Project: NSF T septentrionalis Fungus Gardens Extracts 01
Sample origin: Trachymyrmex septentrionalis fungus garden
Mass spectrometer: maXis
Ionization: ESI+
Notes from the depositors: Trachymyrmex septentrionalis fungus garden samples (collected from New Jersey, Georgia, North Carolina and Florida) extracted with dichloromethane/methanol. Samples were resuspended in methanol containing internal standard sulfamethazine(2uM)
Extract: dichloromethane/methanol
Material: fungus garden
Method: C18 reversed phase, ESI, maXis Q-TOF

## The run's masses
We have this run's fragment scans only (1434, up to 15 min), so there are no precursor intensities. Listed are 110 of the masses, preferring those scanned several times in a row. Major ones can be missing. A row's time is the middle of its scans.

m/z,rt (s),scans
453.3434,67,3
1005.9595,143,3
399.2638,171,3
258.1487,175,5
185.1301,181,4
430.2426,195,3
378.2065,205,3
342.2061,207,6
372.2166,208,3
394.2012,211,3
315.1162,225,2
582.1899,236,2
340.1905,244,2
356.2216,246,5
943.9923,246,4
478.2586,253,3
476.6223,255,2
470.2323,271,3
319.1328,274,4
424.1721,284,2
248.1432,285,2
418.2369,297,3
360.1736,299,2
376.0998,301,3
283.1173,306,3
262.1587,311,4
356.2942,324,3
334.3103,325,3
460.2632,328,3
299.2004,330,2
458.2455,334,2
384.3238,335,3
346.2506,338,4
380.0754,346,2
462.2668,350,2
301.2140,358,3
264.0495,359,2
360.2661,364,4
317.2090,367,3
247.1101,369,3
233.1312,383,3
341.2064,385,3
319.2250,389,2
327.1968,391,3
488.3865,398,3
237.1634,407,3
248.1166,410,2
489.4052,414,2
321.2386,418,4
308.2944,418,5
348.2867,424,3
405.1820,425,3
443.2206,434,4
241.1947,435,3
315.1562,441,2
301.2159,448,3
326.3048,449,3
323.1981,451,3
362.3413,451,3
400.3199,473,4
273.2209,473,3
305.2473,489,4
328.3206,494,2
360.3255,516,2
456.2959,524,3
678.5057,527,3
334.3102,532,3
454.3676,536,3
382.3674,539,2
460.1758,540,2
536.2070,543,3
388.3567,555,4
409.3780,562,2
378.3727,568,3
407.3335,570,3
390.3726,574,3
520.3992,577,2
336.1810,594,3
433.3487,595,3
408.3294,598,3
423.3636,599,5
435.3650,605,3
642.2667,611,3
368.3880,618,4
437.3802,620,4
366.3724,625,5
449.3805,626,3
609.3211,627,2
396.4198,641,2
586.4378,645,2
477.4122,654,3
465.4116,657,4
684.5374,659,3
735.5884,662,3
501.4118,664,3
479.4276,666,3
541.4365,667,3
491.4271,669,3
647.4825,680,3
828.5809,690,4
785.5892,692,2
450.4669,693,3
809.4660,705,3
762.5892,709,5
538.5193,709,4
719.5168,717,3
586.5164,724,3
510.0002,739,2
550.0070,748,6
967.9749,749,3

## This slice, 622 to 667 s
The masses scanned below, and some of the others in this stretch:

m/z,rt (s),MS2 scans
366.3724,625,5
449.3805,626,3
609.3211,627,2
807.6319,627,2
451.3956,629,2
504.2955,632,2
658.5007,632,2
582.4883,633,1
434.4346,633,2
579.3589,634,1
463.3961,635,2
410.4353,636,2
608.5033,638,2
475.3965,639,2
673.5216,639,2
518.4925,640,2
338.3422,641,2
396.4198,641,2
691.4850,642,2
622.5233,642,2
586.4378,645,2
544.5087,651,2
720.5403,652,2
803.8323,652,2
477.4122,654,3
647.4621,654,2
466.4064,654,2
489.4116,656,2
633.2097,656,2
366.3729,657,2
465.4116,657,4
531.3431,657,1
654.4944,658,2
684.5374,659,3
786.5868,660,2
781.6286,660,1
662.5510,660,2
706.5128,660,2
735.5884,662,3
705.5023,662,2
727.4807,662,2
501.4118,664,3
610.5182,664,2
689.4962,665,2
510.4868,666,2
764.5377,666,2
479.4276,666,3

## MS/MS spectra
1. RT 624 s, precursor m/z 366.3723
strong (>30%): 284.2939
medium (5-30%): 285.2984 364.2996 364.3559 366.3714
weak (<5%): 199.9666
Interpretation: Tentatively N-cyclohexyloctadecanamide, CCCCCCCCCCCCCCCCCC(=O)NC1CCCCC1 or a related isomer (C24H47NO, [M+H]+). (p = 0.64).
Annotated peaks: 284.2939 C18H38NO+ loss of C6H10 | 366.3714 C24H48NO+ precursor

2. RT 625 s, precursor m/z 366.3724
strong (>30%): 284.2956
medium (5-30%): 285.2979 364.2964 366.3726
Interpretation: C24H48NO+; most likely C24H47NO as [M+H]+. No structure assigned. A better scan would help confirm this. (p = 0.84).
Annotated peaks: 284.2956 C18H38NO+ loss of C6H10 | 366.3726 C24H48NO+ precursor
Candidates for C24H47NO [M+H]+, with the chance of each: N-cyclohexyloctadecanamide, CCCCCCCCCCCCCCCCCC(=O)NC1CCCCC1, p=0.23 | not listed, p=0.77

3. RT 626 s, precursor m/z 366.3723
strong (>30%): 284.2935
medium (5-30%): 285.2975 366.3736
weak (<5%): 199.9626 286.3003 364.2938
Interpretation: C24H48NO+; most likely C24H47NO as [M+H]+. No structure assigned. A better scan would help confirm this. (p = 0.84).
Annotated peaks: 284.2935 C18H38NO+ loss of C6H10 | 366.3736 C24H48NO+ precursor
Candidates for C24H47NO [M+H]+, with the chance of each: N-cyclohexyloctadecanamide, CCCCCCCCCCCCCCCCCC(=O)NC1CCCCC1, p=0.23 | not listed, p=0.77

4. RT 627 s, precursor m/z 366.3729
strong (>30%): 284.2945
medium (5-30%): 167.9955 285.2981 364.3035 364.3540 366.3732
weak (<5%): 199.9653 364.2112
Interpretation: C24H48NO+; most likely C24H47NO as [M+H]+. No structure assigned. A better scan would help confirm this. (p = 0.84).
Annotated peaks: 284.2945 C18H38NO+ loss of C6H10 | 366.3732 C24H48NO+ precursor
Candidates for C24H47NO [M+H]+, with the chance of each: N-cyclohexyloctadecanamide, CCCCCCCCCCCCCCCCCC(=O)NC1CCCCC1, p=0.23 | not listed, p=0.77

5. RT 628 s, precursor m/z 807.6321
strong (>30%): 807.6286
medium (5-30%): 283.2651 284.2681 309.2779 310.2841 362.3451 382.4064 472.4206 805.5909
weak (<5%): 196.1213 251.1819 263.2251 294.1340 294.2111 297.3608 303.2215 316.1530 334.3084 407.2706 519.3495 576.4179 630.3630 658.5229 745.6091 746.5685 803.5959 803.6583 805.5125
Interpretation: Best ion formula, uncertain: C46H88NaO9+. This ion alone may not settle the call.

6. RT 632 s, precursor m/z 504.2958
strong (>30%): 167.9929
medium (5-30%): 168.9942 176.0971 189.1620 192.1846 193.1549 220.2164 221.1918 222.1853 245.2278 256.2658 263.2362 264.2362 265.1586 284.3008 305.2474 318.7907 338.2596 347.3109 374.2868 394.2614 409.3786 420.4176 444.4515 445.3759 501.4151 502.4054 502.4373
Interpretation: Best ion formula, uncertain: C28H42NO7+. (p = 0.66).
Annotated peaks: 222.1853 C14H24NO+ | 263.2362 C18H31O+ | 265.1586 C19H21O+ | 305.2474 C20H33O2+

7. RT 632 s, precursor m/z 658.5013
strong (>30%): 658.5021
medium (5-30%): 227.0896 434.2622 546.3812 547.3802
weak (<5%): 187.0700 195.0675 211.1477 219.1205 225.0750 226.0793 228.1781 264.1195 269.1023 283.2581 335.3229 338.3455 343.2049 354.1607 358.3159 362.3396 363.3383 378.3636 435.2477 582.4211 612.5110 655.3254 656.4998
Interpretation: Best ion formula, uncertain: C38H69NNaO6+. This ion alone may not settle the call.

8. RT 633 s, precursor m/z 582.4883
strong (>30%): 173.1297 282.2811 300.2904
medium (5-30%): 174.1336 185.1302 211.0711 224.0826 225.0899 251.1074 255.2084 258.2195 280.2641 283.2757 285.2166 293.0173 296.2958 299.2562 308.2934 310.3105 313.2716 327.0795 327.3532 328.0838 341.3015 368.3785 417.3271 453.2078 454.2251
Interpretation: A weak lead: Cer 38:6;O3, C38H65NO4, [M+H-H2O]+.

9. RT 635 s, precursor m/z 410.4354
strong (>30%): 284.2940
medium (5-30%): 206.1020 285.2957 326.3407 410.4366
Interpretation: C27H56NO+; most likely C27H55NO as [M+H]+. No structure assigned. (p = 0.96). Class: Fatty Acyls.
Annotated peaks: 284.2940 C18H38NO+ | 326.3407 C21H44NO+ loss of C6H12 | 410.4366 C27H56NO+ precursor
Candidates for C27H55NO [M+H]+, with the chance of each: N-nonyloctadecanamide, CCCCCCCCCCCCCCCCCC(=O)NCCCCCCCCC, p=0.13 | N-(7-methyloctyl)octadecanamide, CCCCCCCCCCCCCCCCCC(=O)NCCCCCCC(C)C, p=0.04 | not listed, p=0.83

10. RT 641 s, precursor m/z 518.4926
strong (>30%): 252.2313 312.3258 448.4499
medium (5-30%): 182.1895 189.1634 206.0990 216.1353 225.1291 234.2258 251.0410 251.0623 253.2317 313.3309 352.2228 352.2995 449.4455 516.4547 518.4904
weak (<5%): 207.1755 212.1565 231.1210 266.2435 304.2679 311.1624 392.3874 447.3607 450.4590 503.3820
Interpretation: Best ion formula, uncertain: C34H64NO2+. (p = 0.81).
Annotated peaks: 182.1895 C12H24N+ | 189.1634 C14H21+ | 252.2313 C16H30NO+ | 312.3258 C20H42NO+ | 392.3874 C26H50NO+ | 448.4499 C30H58NO+ loss of C4H6O | 518.4904 C34H64NO2+ precursor

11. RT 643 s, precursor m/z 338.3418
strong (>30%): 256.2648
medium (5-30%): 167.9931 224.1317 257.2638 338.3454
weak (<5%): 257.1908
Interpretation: Composition C22H44NO+; not identified further. A better scan would help confirm this.

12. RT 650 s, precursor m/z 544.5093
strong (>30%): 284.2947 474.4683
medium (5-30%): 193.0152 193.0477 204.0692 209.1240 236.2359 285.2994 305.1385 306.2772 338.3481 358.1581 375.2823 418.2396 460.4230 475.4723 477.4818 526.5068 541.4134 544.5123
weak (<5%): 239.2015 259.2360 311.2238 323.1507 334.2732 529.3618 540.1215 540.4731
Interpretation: Best ion formula, uncertain: C36H66NO2+. (p = 0.57).
Annotated peaks: 236.2359 C16H30N+ | 239.2015 C15H27O2+ | 284.2947 C18H38NO+ | 334.2732 C21H36NO2+ | 474.4683 C32H60NO+ loss of C4H6O | 544.5123 C36H66NO2+ precursor

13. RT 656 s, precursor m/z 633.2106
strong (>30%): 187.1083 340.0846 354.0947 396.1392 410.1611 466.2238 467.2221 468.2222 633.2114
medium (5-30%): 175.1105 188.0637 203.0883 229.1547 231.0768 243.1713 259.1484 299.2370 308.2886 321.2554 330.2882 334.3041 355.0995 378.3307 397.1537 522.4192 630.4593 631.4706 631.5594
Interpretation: Candidate ion formulas, none certain: C24H38N2NaO16+ 0.26.

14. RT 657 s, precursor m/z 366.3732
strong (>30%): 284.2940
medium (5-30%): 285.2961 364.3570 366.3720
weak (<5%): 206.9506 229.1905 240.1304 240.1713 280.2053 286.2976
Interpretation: Tentatively N-cyclohexyloctadecanamide, CCCCCCCCCCCCCCCCCC(=O)NC1CCCCC1 or a related isomer (C24H47NO, [M+H]+). (p = 0.63).
Annotated peaks: 284.2940 C18H38NO+ loss of C6H10 | 366.3720 C24H48NO+ precursor

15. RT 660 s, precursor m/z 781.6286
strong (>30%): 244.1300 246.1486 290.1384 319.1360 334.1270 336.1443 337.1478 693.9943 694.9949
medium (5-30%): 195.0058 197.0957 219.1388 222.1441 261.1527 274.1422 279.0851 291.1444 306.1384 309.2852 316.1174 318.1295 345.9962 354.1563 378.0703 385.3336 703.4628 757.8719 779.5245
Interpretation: Best ion formula, uncertain: C45H85N2O8+. This ion alone may not settle the call. (p = 0.54).
Annotated peaks: 197.0957 C14H13O+ | 219.1388 C14H19O2+ | 246.1486 C15H20NO2+ | 279.0851 C14H15O6+ | 290.1384 C16H20NO4+ | 316.1174 C17H18NO5+ | 318.1295 C14H22O8+• | 334.1270 C17H20NO6+ | 336.1443 C17H22NO6+ | 385.3336 C26H43NO+•

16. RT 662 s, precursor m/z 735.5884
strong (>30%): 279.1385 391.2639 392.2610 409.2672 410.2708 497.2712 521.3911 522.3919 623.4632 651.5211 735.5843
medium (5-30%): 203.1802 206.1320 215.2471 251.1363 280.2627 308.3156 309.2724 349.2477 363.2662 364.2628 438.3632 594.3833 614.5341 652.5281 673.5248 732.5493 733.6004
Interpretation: Best ion formula, uncertain: C43H79N2O7+.

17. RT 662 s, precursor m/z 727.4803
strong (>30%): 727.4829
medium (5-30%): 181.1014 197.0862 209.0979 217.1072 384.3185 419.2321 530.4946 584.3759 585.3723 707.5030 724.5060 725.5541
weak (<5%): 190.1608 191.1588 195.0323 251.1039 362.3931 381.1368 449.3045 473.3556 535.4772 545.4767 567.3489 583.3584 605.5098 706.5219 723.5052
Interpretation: Best ion formula, uncertain: C45H69NaO4P+. This ion alone may not settle the call.

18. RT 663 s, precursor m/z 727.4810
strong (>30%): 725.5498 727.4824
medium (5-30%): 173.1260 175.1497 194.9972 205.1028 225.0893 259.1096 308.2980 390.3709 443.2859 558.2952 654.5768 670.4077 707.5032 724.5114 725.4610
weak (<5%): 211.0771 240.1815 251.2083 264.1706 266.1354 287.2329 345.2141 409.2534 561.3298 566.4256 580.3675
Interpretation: Best ion formula, uncertain: C45H69NaO4P+. This ion alone may not settle the call.

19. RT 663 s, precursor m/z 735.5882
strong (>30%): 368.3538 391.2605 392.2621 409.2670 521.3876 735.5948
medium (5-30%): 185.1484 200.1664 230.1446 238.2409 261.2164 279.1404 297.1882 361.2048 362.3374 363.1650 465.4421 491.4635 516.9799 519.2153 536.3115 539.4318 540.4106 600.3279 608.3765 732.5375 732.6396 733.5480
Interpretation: Best ion formula, uncertain: C43H79N2O7+.

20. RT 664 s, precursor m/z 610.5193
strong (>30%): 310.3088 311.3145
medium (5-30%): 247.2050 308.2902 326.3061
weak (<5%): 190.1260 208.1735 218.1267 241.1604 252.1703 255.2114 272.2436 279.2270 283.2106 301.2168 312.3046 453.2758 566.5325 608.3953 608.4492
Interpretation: Best ion formula, uncertain: C40H68NO3+. (p = 0.74).
Annotated peaks: 247.2050 C17H27O+ | 301.2168 C20H29O2+ | 310.3088 C20H40NO+ | 326.3061 C20H40NO2+

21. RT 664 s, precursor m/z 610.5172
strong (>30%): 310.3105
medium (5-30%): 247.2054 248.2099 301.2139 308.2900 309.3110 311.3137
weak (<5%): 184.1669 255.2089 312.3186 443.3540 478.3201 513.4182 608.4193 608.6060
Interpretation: Best ion formula, uncertain: C40H68NO3+. A better scan would help confirm this. (p = 0.72).
Annotated peaks: 247.2054 C17H27O+ | 310.3105 C20H40NO+

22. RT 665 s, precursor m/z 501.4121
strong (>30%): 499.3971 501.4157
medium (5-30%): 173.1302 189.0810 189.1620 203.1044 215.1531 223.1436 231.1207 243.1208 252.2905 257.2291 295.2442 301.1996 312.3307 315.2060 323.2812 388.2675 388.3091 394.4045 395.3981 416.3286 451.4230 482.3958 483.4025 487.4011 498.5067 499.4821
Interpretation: Precursor loses H2O to 483.4025. Candidate ion formulas, none certain: C29H57O6+ 0.46.

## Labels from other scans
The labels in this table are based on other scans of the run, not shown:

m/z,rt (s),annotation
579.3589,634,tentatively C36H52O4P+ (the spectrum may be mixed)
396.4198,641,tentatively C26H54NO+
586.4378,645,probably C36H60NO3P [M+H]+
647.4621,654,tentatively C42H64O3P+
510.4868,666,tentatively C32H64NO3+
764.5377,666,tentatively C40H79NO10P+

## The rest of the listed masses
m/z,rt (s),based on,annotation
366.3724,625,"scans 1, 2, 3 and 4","tentatively N-cyclohexyloctadecanamide or an isomer, C24H47NO [M+H]+, usually a lab contaminant"
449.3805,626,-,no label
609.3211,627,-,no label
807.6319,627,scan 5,tentatively C46H88NaO9+
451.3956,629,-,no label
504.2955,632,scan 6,tentatively C28H42NO7+
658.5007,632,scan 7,tentatively C38H69NNaO6+
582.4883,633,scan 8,"tentatively Cer 38:6;O3, C38H65NO4 [M+H-H2O]+"
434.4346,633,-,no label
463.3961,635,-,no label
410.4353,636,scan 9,probably C27H55NO [M+H]+
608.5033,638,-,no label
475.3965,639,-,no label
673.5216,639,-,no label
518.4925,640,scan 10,tentatively C34H64NO2+
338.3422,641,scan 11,probably C22H44NO+
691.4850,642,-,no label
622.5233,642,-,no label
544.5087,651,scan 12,tentatively C36H66NO2+
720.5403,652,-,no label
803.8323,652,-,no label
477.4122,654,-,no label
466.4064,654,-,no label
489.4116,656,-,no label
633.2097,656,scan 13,no label
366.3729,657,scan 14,"tentatively N-cyclohexyloctadecanamide or an isomer, C24H47NO [M+H]+, usually a lab contaminant"
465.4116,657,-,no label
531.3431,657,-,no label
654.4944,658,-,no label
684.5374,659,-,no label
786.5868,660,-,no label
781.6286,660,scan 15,tentatively C45H85N2O8+
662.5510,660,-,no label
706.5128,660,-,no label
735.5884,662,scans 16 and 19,tentatively C43H79N2O7+
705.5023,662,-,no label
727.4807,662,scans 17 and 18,tentatively C45H69NaO4P+
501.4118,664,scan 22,no label
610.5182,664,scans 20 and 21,tentatively C40H68NO3+
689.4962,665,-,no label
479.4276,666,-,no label